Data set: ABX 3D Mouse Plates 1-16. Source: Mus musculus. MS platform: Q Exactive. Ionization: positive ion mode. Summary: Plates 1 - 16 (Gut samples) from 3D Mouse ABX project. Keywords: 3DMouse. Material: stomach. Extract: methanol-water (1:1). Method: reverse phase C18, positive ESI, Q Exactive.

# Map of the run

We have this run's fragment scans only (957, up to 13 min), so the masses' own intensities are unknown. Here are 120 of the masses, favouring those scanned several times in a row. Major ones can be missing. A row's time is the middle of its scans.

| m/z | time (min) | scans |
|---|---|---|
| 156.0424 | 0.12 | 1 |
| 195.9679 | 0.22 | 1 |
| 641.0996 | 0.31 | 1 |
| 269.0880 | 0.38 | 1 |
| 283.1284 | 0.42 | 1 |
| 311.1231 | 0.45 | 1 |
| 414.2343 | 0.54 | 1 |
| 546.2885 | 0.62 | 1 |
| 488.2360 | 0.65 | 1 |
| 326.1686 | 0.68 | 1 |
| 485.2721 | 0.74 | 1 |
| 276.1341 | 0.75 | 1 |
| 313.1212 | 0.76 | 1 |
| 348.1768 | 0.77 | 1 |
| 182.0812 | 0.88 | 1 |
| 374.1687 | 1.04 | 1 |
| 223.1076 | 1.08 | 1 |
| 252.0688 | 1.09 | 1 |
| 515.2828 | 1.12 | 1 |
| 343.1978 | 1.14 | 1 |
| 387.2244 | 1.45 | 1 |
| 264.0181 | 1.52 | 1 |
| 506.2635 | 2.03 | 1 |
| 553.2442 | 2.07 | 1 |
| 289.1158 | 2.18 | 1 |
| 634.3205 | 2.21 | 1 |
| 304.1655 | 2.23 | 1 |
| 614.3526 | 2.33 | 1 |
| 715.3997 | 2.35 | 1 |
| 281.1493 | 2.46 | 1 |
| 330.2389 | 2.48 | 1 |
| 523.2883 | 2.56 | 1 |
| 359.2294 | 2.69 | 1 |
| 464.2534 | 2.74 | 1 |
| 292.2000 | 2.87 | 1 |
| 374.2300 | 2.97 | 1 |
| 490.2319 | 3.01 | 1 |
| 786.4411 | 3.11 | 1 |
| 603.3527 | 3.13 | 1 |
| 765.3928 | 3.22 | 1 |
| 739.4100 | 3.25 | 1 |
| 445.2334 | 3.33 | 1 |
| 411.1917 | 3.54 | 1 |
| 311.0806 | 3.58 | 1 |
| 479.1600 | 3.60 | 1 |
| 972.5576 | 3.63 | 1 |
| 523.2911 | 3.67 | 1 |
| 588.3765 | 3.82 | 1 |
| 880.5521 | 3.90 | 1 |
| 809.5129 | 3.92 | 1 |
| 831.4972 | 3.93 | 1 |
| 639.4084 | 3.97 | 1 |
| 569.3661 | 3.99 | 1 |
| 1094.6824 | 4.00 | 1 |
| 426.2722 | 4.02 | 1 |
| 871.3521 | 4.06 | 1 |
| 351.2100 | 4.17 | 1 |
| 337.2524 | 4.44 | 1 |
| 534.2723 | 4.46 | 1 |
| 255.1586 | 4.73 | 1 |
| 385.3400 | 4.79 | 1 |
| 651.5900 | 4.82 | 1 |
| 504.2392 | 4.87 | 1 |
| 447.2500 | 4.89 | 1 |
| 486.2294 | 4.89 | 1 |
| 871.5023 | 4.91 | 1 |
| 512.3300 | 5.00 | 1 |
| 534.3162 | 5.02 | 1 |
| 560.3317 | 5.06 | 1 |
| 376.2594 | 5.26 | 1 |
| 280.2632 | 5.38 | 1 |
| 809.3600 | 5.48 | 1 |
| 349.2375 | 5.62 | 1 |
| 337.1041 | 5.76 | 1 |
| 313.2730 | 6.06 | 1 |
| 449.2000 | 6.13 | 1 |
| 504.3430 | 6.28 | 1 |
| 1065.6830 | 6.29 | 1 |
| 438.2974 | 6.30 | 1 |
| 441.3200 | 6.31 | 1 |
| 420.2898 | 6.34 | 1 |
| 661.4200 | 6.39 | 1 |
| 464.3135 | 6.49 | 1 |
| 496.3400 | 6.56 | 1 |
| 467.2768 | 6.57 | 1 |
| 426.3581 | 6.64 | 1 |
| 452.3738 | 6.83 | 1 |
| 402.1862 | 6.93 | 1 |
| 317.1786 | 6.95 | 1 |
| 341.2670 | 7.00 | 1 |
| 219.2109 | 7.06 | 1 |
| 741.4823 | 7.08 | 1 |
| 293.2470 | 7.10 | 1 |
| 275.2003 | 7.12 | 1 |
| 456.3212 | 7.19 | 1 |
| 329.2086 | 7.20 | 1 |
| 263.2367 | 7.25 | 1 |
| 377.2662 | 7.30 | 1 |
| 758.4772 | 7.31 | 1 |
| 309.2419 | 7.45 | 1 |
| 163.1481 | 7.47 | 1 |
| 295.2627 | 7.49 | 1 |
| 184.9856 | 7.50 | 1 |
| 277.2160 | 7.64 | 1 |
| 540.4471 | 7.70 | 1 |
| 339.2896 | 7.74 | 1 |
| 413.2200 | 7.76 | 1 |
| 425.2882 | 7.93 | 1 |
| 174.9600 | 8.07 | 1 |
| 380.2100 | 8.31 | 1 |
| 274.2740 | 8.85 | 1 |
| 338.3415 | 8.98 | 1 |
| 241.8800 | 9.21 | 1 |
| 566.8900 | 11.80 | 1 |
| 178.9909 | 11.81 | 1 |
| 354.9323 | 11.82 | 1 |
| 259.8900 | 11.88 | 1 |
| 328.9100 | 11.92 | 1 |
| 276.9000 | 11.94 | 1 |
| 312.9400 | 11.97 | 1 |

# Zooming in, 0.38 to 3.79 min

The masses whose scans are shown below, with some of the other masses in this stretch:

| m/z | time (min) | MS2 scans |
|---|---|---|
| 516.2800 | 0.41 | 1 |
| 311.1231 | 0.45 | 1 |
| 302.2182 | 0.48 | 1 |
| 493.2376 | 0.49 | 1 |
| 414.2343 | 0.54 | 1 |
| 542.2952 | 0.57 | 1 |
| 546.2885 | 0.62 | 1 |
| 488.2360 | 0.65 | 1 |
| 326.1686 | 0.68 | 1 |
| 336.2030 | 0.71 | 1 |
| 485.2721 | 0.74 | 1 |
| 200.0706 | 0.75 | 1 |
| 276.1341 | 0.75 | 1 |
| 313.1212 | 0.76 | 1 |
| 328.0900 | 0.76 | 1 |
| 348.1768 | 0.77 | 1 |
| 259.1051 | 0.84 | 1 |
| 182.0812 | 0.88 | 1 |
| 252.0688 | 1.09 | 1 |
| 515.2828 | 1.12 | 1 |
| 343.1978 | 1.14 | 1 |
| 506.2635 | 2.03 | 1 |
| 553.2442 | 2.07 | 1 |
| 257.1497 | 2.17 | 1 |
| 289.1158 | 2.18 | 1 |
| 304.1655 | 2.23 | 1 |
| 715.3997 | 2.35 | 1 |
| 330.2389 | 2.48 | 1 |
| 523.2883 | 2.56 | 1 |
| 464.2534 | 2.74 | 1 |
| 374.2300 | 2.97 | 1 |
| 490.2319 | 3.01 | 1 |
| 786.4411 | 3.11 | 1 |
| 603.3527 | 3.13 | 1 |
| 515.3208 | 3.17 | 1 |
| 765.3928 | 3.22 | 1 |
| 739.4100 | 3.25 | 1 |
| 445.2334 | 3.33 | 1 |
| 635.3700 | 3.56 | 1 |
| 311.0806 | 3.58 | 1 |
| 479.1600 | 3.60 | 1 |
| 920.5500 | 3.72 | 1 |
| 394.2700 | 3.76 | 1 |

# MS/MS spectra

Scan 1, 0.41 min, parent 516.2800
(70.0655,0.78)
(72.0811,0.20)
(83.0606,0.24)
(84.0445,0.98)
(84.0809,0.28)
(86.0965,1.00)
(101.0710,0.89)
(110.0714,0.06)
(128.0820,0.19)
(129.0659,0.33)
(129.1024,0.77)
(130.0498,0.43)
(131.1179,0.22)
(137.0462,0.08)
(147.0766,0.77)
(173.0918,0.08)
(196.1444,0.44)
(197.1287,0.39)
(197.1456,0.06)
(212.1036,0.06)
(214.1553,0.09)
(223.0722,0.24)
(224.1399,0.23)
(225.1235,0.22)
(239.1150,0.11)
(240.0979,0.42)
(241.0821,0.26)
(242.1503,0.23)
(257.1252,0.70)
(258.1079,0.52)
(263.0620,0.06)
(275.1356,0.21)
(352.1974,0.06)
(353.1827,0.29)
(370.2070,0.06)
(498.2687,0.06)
Ion C21H38N7O8+, likely [M+H]+ of C21H37N7O8; structure open.
Fragment ions: m/z 70.0655 C4H8N+ | m/z 72.0811 C4H10N+ | m/z 83.0606 C4H7N2+ | m/z 84.0445 C4H6NO+ | m/z 84.0809 C5H10N+ | m/z 86.0965 C5H12N+ | m/z 101.0710 C4H9N2O+ | m/z 110.0714 C5H8N3+ | m/z 128.0820 C5H10N3O+ | m/z 129.0659 C5H9N2O2+ | m/z 129.1024 C6H13N2O+ | m/z 130.0498 C5H8NO3+ | m/z 131.1179 C6H15N2O+ | m/z 137.0462 C5H5N4O+ | m/z 147.0766 C5H11N2O3+ | m/z 173.0918 C7H13N2O3+ | m/z 196.1444 C10H18N3O+ | m/z 197.1287 C10H17N2O2+ | m/z 212.1036 C9H14N3O3+ | m/z 214.1553 C10H20N3O2+ | m/z 224.1399 C11H18N3O2+ | m/z 225.1235 C11H17N2O3+ | m/z 239.1150 C10H15N4O3+ | m/z 240.0979 C10H14N3O4+ | m/z 241.0821 C10H13N2O5+ | m/z 242.1503 C11H20N3O3+ | m/z 257.1252 C10H17N4O4+ | m/z 258.1079 C10H16N3O5+ | m/z 263.0620 C7H11N4O7+ | m/z 275.1356 C10H19N4O5+ | m/z 353.1827 C16H25N4O5+ loss of C5H13N3O3 | m/z 498.2687 C21H36N7O7+ loss of H2O

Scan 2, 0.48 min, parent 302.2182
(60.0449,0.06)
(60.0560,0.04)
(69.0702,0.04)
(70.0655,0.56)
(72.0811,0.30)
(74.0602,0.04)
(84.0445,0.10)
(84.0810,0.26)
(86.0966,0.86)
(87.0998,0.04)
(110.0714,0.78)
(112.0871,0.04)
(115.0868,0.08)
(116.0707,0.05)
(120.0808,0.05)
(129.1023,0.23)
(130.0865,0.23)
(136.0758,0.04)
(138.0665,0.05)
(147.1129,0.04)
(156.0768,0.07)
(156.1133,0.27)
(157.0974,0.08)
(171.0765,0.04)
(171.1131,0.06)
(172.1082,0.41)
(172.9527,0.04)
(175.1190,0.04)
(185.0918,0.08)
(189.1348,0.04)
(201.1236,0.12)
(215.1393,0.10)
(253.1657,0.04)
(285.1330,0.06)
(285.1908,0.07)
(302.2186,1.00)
Tentative composition C13H28N5O3+.
Fragment ions: m/z 60.0449 C2H6NO+ | m/z 69.0702 C5H9+ | m/z 70.0655 C4H8N+ | m/z 72.0811 C4H10N+ | m/z 74.0602 C3H8NO+ | m/z 84.0445 C4H6NO+ | m/z 84.0810 C5H10N+ | m/z 86.0966 C5H12N+ | m/z 110.0714 C5H8N3+ loss of C8H20N2O3 | m/z 112.0871 C5H10N3+ loss of C8H18N2O3 | m/z 115.0868 C5H11N2O+ loss of C8H17N3O2 | m/z 116.0707 C5H10NO2+ loss of C8H18N4O | m/z 120.0808 C8H10N+ | m/z 129.1023 C6H13N2O+ loss of C7H15N3O2 | m/z 130.0865 C6H12NO2+ loss of C7H16N4O | m/z 136.0758 C8H10NO+ | m/z 138.0665 C6H8N3O+ | m/z 147.1129 C6H15N2O2+ loss of C7H13N3O | m/z 156.0768 C6H10N3O2+ loss of C7H18N2O | m/z 156.1133 C7H14N3O+ loss of C6H14N2O2 | m/z 157.0974 C7H13N2O2+ loss of C6H15N3O | m/z 171.0765 C7H11N2O3+ loss of C6H17N3 | m/z 171.1131 C8H15N2O2+ loss of C5H13N3O | m/z 172.1082 C7H14N3O2+ loss of C6H14N2O | m/z 175.1190 C6H15N4O2+ loss of C7H13NO | m/z 185.0918 C8H13N2O3+ loss of C5H15N3 | m/z 189.1348 C7H17N4O2+ loss of C6H11NO | m/z 201.1236 C9H17N2O3+ loss of C4H11N3 | m/z 215.1393 C10H19N2O3+ loss of C3H9N3 | m/z 253.1657 C12H21N4O2+ | m/z 302.2186 C13H28N5O3+ precursor

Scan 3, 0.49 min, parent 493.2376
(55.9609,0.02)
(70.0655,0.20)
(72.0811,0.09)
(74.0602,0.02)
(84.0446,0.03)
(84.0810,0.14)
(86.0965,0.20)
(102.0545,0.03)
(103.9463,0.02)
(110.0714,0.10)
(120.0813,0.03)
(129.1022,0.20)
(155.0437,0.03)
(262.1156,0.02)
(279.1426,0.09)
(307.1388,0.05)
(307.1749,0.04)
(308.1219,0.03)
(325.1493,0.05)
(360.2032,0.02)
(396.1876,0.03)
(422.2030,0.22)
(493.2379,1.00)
Ion C20H34N6NaO7+, likely [M+Na]+ of C20H34N6O7; structure open. Likely class: Polypeptides.
Fragment ions: m/z 70.0655 C4H8N+ | m/z 72.0811 C4H10N+ | m/z 74.0602 C3H8NO+ | m/z 84.0446 C4H6NO+ | m/z 84.0810 C5H10N+ | m/z 86.0965 C5H12N+ | m/z 102.0545 C4H8NO2+ | m/z 110.0714 C5H8N3+ | m/z 120.0813 C8H10N+ | m/z 129.1022 C6H13N2O+ | m/z 307.1388 C12H20N4NaO4+ loss of C8H14N2O3 | m/z 308.1219 C12H19N3NaO5+ loss of C8H15N3O2 | m/z 325.1493 C12H22N4NaO5+ loss of C8H12N2O2 | m/z 396.1876 C17H26N5O6+ loss of C3H8NNaO | m/z 493.2379 C20H34N6NaO7+ precursor

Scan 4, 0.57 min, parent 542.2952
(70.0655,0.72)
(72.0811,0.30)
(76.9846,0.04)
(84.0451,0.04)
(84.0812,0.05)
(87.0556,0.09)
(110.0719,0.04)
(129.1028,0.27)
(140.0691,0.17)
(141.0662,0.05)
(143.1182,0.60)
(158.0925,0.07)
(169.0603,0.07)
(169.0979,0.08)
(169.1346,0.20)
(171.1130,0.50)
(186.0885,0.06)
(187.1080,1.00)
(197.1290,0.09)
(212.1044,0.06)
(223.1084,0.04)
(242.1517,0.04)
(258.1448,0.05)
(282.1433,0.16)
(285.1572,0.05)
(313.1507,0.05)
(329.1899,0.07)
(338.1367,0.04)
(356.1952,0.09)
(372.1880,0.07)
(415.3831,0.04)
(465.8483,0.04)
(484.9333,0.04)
Ion C23H40N7O8+, likely [M+H]+ of C23H39N7O8; structure open.
Fragment ions: m/z 70.0655 C4H8N+ | m/z 72.0811 C4H10N+ | m/z 84.0812 C5H10N+ | m/z 87.0556 C3H7N2O+ | m/z 129.1028 C6H13N2O+ | m/z 140.0691 C5H8N4O+• | m/z 141.0662 C6H9N2O2+ | m/z 143.1182 C7H15N2O+ | m/z 158.0925 C6H12N3O2+ | m/z 169.0603 C7H9N2O3+ | m/z 169.0979 C8H13N2O2+ | m/z 169.1346 C9H17N2O+ | m/z 171.1130 C8H15N2O2+ | m/z 187.1080 C8H15N2O3+ | m/z 197.1290 C10H17N2O2+ | m/z 223.1084 C11H15N2O3+ | m/z 258.1448 C11H20N3O4+ | m/z 313.1507 C13H21N4O5+ | m/z 372.1880 C15H26N5O6+ loss of C8H14N2O2

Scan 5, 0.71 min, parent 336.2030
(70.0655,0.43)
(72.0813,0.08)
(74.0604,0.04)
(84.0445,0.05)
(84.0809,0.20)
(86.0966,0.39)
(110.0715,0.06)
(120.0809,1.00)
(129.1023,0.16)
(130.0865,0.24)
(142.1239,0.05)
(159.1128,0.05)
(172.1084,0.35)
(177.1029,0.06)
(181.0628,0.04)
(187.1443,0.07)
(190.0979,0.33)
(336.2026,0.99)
Ion C16H26N5O3+, likely [M+H]+ of C16H25N5O3; structure open.
Chance of each structure for C16H25N5O3 [M+H]+: COC(=O)C(CCCNC(=N)N)NC(=O)C(N)Cc1ccccc1 (in silico) 12% | N=C(N)NCCCCC(NC(=O)C(N)Cc1ccccc1)C(=O)O (in silico) 6% | other 82%
Fragment ions: m/z 70.0655 C4H8N+ | m/z 72.0813 C4H10N+ | m/z 84.0445 C4H6NO+ | m/z 84.0809 C5H10N+ | m/z 86.0966 C5H12N+ | m/z 110.0715 C5H8N3+ | m/z 120.0809 C8H10N+ | m/z 129.1023 C6H13N2O+ | m/z 130.0865 C6H12NO2+ | m/z 159.1128 C7H15N2O2+ loss of C9H11N3O | m/z 172.1084 C7H14N3O2+ loss of C9H12N2O | m/z 177.1029 C10H13N2O+ loss of C6H13N3O2 | m/z 187.1443 C9H19N2O2+ loss of C7H7N3O | m/z 190.0979 C10H12N3O+ loss of C6H14N2O2 | m/z 336.2026 C16H26N5O3+ precursor

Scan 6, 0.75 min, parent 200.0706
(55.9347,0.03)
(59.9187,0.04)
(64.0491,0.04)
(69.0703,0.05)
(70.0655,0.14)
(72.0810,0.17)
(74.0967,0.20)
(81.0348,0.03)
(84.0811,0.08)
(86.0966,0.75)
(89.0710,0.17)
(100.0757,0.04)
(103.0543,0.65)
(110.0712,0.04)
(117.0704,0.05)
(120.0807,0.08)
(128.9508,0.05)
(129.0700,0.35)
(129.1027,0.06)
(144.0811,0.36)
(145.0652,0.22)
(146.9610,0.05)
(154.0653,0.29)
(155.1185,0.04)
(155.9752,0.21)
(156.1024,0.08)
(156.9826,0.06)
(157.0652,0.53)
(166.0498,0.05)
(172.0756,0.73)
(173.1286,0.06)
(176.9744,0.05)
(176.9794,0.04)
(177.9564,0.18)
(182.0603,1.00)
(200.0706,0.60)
Ion formula C12H10NO2+; adduct and structure open.
Chance of each structure: 1-(2-phenylethenyl)pyrrole-2,5-dione, O=C1C=CC(=O)N1C=Cc1ccccc1 as [M+H]+ 39% | 1-(2-hydroxy-2-phenylethyl)pyrrole-2,5-dione, O=C1C=CC(=O)N1CC(O)c1ccccc1 as [M+H-H2O]+ 14% | 1-(7-bicyclo[4.2.0]octa-1,3,5-trienyl)pyrrole-2,5-dione, O=C1C=CC(=O)N1C1Cc2ccccc21 as [M+H]+ 5% | other 42%
Fragment ions: m/z 103.0543 C8H7+ loss of C4H3NO2 | m/z 117.0704 C9H9+ loss of C3HNO2 | m/z 129.0700 C10H9+ loss of C2HNO2 | m/z 144.0811 C10H10N+ loss of C2O2 | m/z 145.0652 C10H9O+ loss of C2HNO | m/z 154.0653 C11H8N+ loss of CH2O2 | m/z 157.0652 C11H9O+ loss of HNCO | m/z 172.0756 C11H10NO+ loss of CO | m/z 182.0603 C12H8NO+ loss of H2O | m/z 200.0706 C12H10NO2+ precursor

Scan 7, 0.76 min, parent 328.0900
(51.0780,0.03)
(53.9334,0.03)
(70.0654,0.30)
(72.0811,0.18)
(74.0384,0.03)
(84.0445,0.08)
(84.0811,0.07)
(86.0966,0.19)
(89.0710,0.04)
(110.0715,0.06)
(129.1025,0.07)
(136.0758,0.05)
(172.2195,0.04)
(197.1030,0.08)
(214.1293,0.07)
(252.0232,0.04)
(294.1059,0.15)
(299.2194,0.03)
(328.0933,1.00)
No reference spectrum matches. Ranked ion formulas (unconfirmed): C9H19N3O8P+, score 0.19; C12H18N5O2S2+, score 0.12. Small ions: 136.0758 C8H10NO+, 129.1025 C6H13N2O+, 110.0715 C5H8N3+, 89.0710 C3H9N2O+, 86.0966 C5H12N+, 84.0811 C5H10N+, 84.0445 C4H6NO+, 72.0811 C4H10N+, 70.0654 C4H8N+. Often a marker: 136.0758 (tyrosine immonium), 110.0715 (histidine immonium), 86.0966 (leucine or isoleucine immonium); isomers are possible.

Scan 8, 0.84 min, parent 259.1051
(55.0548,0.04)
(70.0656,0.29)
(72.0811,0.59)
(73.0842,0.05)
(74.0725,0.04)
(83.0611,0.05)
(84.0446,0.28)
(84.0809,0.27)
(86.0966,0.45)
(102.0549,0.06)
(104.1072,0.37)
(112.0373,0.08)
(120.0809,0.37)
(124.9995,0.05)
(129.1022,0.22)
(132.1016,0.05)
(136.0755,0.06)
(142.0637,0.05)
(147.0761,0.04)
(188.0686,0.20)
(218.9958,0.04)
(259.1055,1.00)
Ion C12H16N2NaO3+, likely [M+Na]+ of C12H16N2O3; structure open. This ion alone may not settle the call.
Fragment ions: m/z 55.0548 C4H7+ | m/z 70.0656 C4H8N+ loss of C8H8NNaO3 | m/z 72.0811 C4H10N+ loss of C8H6NNaO3 | m/z 83.0611 C4H7N2+ loss of C8H9NaO3 | m/z 84.0446 C4H6NO+ loss of C8H10NNaO2 | m/z 84.0809 C5H10N+ loss of C7H6NNaO3 | m/z 86.0966 C5H12N+ loss of C7H4NNaO3 | m/z 102.0549 C4H8NO2+ loss of C8H8NNaO | m/z 112.0373 C3H7NNaO2+ loss of C9H9NO | m/z 120.0809 C8H10N+ loss of C4H6NNaO3 | m/z 129.1022 C6H13N2O+ loss of C6H3NaO2 | m/z 132.1016 C6H14NO2+ loss of C6H2NNaO | m/z 136.0755 C8H10NO+ loss of C4H6NNaO2 | m/z 142.0637 C8H9NNa+ loss of C4H7NO3 | m/z 147.0761 C5H11N2O3+ loss of C7H5Na | m/z 188.0686 C9H11NNaO2+ loss of C3H5NO | m/z 259.1055 C12H16N2NaO3+ precursor

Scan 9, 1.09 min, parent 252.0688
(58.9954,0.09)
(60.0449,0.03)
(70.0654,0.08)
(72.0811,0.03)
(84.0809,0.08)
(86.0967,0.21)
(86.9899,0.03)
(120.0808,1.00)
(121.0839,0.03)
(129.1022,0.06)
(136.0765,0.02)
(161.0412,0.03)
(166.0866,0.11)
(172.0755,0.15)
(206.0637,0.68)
Tentative composition C12H14NO3S+.
Chance of each structure for C12H13NO3S [M+H]+: O=C(C=CS)NC(Cc1ccccc1)C(=O)O (in silico) 11% | other 89%
Fragment ions: m/z 58.9954 C2H3S+ loss of C10H11NO3 | m/z 70.0654 C4H8N+ loss of C8H6O3S | m/z 84.0809 C5H10N+ loss of C7H4O3S | m/z 120.0808 C8H10N+ loss of C4H4O3S | m/z 166.0866 C9H12NO2+ loss of C3H2OS | m/z 172.0755 C11H10NO+ loss of CH4O2S | m/z 206.0637 C11H12NOS+ loss of CH2O2

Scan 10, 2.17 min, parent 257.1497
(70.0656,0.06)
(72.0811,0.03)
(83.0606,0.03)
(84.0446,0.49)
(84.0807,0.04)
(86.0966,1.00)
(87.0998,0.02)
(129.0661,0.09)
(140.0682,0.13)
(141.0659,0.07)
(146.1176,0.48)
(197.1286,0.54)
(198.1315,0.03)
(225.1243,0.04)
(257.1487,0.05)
Ion C12H21N2O4+, likely [M+H]+ of C12H20N2O4; structure open.
Chance of each structure for C12H20N2O4 [M+H]+: Pyroglutamylleucine methyl ester, COC(=O)C(CC(C)C)NC(=O)C1CCC(=O)N1 18% | other 82%
Fragment ions: m/z 70.0656 C4H8N+ loss of C8H13NO4 | m/z 84.0446 C4H6NO+ loss of C8H15NO3 | m/z 84.0807 C5H10N+ loss of C7H11NO4 | m/z 86.0966 C5H12N+ loss of C7H9NO4 | m/z 129.0661 C5H9N2O2+ loss of C7H12O2 | m/z 141.0659 C6H9N2O2+ loss of C6H12O2 | m/z 146.1176 C7H16NO2+ loss of C5H5NO2 | m/z 197.1286 C10H17N2O2+ loss of C2H4O2 | m/z 225.1243 C11H17N2O3+ loss of CH4O | m/z 257.1487 C12H21N2O4+ precursor

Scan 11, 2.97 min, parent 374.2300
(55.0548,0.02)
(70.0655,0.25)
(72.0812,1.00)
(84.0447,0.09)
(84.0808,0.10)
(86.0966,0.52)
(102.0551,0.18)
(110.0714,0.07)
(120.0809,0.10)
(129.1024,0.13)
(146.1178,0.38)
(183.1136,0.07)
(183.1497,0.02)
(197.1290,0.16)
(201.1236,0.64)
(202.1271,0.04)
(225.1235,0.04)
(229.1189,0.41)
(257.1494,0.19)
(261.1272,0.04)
Ion C17H32N3O6+, likely [M+H]+ of C17H31N3O6; structure open. Likely class: Polypeptides.
Fragment ions: m/z 70.0655 C4H8N+ | m/z 72.0812 C4H10N+ | m/z 84.0447 C4H6NO+ | m/z 84.0808 C5H10N+ | m/z 86.0966 C5H12N+ | m/z 102.0551 C4H8NO2+ | m/z 110.0714 C5H8N3+ | m/z 120.0809 C8H10N+ | m/z 129.1024 C6H13N2O+ | m/z 146.1178 C7H16NO2+ | m/z 183.1136 C9H15N2O2+ loss of C8H17NO4 | m/z 197.1290 C10H17N2O2+ loss of C7H15NO4 | m/z 201.1236 C9H17N2O3+ loss of C8H15NO3 | m/z 225.1235 C11H17N2O3+ loss of C6H15NO3 | m/z 229.1189 C10H17N2O4+ loss of C7H15NO2 | m/z 257.1494 C12H21N2O4+ loss of C5H11NO2

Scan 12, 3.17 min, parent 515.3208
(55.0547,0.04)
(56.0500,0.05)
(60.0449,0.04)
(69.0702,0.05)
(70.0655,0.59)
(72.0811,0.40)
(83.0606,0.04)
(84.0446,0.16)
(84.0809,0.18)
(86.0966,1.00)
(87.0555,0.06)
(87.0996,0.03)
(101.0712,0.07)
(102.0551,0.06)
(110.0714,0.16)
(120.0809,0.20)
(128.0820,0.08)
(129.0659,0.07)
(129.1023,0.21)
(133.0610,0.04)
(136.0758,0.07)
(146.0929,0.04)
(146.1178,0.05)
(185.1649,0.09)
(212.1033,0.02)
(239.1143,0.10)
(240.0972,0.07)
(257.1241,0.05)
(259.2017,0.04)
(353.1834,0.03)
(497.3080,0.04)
Ion C23H43N6O7+, likely [M+H]+ of C23H42N6O7; structure open. This scan alone may not settle the call.
Fragment ions: m/z 55.0547 C4H7+ | m/z 56.0500 C3H6N+ | m/z 60.0449 C2H6NO+ | m/z 69.0702 C5H9+ | m/z 70.0655 C4H8N+ | m/z 72.0811 C4H10N+ | m/z 83.0606 C4H7N2+ | m/z 84.0446 C4H6NO+ | m/z 84.0809 C5H10N+ | m/z 86.0966 C5H12N+ | m/z 87.0555 C3H7N2O+ | m/z 101.0712 C4H9N2O+ | m/z 102.0551 C4H8NO2+ | m/z 110.0714 C5H8N3+ | m/z 120.0809 C8H10N+ | m/z 128.0820 C5H10N3O+ | m/z 129.0659 C5H9N2O2+ | m/z 129.1023 C6H13N2O+ | m/z 133.0610 C4H9N2O3+ | m/z 136.0758 C8H10NO+ | m/z 146.0929 C5H12N3O2+ | m/z 146.1178 C7H16NO2+ | m/z 185.1649 C10H21N2O+ | m/z 239.1143 C10H15N4O3+ | m/z 240.0972 C10H14N3O4+ | m/z 257.1241 C10H17N4O4+ | m/z 497.3080 C23H41N6O6+ loss of H2O

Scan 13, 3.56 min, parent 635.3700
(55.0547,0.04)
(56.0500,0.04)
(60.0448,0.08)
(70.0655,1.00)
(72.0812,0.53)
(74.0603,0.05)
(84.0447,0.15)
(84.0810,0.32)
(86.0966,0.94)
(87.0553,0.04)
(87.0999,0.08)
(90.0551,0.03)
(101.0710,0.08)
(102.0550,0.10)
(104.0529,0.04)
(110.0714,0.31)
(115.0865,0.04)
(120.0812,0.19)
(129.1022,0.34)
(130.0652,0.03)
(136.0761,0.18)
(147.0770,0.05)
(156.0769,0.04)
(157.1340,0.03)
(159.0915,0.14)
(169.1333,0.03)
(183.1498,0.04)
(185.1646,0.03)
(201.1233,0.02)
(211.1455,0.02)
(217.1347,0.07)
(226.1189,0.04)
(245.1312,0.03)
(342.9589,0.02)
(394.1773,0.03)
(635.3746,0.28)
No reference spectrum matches. No formula scored well. Small ions: 159.0915 C10H11N2+, 136.0761 C8H10NO+, 129.1022 C6H13N2O+, 120.0812 C8H10N+, 110.0714 C5H8N3+, 102.0550 C4H8NO2+, 101.0710 C4H9N2O+, 86.0966 C5H12N+, 84.0810 C5H10N+, 84.0447 C4H6NO+, 72.0812 C4H10N+, 70.0655 C4H8N+, 60.0448 C2H6NO+. Often a marker: 136.0761 (tyrosine immonium), 120.0812 (phenylalanine immonium), 110.0714 (histidine immonium); isomers are possible.

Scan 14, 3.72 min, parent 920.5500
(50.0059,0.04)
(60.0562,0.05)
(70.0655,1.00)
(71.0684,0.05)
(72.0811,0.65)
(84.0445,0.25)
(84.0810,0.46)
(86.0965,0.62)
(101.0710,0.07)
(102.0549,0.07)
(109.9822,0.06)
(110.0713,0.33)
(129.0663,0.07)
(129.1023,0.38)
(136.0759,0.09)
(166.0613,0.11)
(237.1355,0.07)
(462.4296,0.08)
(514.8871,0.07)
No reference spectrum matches. No formula scored well. Small ions: 136.0759 C8H10NO+, 129.1023 C6H13N2O+, 129.0663 C5H9N2O2+, 110.0713 C5H8N3+, 102.0549 C4H8NO2+, 101.0710 C4H9N2O+, 86.0965 C5H12N+, 84.0810 C5H10N+, 84.0445 C4H6NO+, 72.0811 C4H10N+, 70.0655 C4H8N+. Often a marker: 110.0713 (histidine immonium), 86.0965 (leucine or isoleucine immonium), 84.0810 (lysine or pipecolate immonium); isomers are possible.

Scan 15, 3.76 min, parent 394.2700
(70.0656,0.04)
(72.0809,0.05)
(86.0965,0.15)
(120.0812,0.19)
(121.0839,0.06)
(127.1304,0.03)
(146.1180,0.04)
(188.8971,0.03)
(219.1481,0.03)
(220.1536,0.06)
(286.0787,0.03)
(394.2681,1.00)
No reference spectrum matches. No formula scored well. Small ions: 146.1180 C7H16NO2+, 120.0812 C8H10N+, 86.0965 C5H12N+, 72.0809 C4H10N+, 70.0656 C4H8N+. Often a marker: 120.0812 (phenylalanine immonium), 86.0965 (leucine or isoleucine immonium), 70.0656 (proline immonium); isomers are possible.

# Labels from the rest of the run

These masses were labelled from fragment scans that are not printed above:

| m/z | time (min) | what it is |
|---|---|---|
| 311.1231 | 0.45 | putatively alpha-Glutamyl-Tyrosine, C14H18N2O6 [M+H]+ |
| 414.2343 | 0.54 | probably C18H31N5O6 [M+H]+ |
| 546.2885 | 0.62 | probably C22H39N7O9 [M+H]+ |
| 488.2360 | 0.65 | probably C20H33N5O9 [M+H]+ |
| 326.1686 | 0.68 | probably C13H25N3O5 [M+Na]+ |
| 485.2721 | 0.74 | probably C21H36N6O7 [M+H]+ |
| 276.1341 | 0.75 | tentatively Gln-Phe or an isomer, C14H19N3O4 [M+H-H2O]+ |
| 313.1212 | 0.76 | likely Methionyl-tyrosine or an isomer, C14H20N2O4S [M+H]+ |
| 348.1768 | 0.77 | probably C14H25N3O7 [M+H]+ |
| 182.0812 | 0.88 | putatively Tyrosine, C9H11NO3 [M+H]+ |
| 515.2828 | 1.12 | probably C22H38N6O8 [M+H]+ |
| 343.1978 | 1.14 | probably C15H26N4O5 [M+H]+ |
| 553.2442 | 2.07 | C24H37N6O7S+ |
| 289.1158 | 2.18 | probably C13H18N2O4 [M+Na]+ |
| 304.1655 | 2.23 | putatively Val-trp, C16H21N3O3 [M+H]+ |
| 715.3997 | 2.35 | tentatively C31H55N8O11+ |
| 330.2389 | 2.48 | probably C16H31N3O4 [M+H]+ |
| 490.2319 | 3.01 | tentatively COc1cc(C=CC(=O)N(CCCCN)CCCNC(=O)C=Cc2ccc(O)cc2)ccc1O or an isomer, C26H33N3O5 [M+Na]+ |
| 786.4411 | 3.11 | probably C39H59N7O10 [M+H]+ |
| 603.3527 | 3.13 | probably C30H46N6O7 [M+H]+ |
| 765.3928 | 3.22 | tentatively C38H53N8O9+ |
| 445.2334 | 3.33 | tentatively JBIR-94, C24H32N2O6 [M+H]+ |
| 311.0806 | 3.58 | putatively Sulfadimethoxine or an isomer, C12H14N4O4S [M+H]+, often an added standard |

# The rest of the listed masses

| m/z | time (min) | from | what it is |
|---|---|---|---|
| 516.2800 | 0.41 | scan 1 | probably C21H37N7O8 [M+H]+ |
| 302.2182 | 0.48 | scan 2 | tentatively C13H28N5O3+ |
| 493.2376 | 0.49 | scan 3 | probably C20H34N6O7 [M+Na]+ |
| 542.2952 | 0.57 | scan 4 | probably C23H39N7O8 [M+H]+ |
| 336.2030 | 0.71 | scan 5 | probably C16H25N5O3 [M+H]+ |
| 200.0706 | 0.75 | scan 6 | C12H10NO2+ |
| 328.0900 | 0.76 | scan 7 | unassigned |
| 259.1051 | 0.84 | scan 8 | probably C12H16N2O3 [M+Na]+ |
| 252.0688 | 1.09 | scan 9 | tentatively C12H14NO3S+ |
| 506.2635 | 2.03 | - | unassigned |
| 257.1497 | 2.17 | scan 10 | probably C12H20N2O4 [M+H]+ |
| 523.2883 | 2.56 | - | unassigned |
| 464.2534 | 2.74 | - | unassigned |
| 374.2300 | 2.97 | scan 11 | probably C17H31N3O6 [M+H]+ |
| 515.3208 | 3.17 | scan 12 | probably C23H42N6O7 [M+H]+ |
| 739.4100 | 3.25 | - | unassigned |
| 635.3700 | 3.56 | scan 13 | unassigned |
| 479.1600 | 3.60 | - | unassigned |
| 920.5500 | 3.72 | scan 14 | unassigned |
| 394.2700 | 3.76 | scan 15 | unassigned |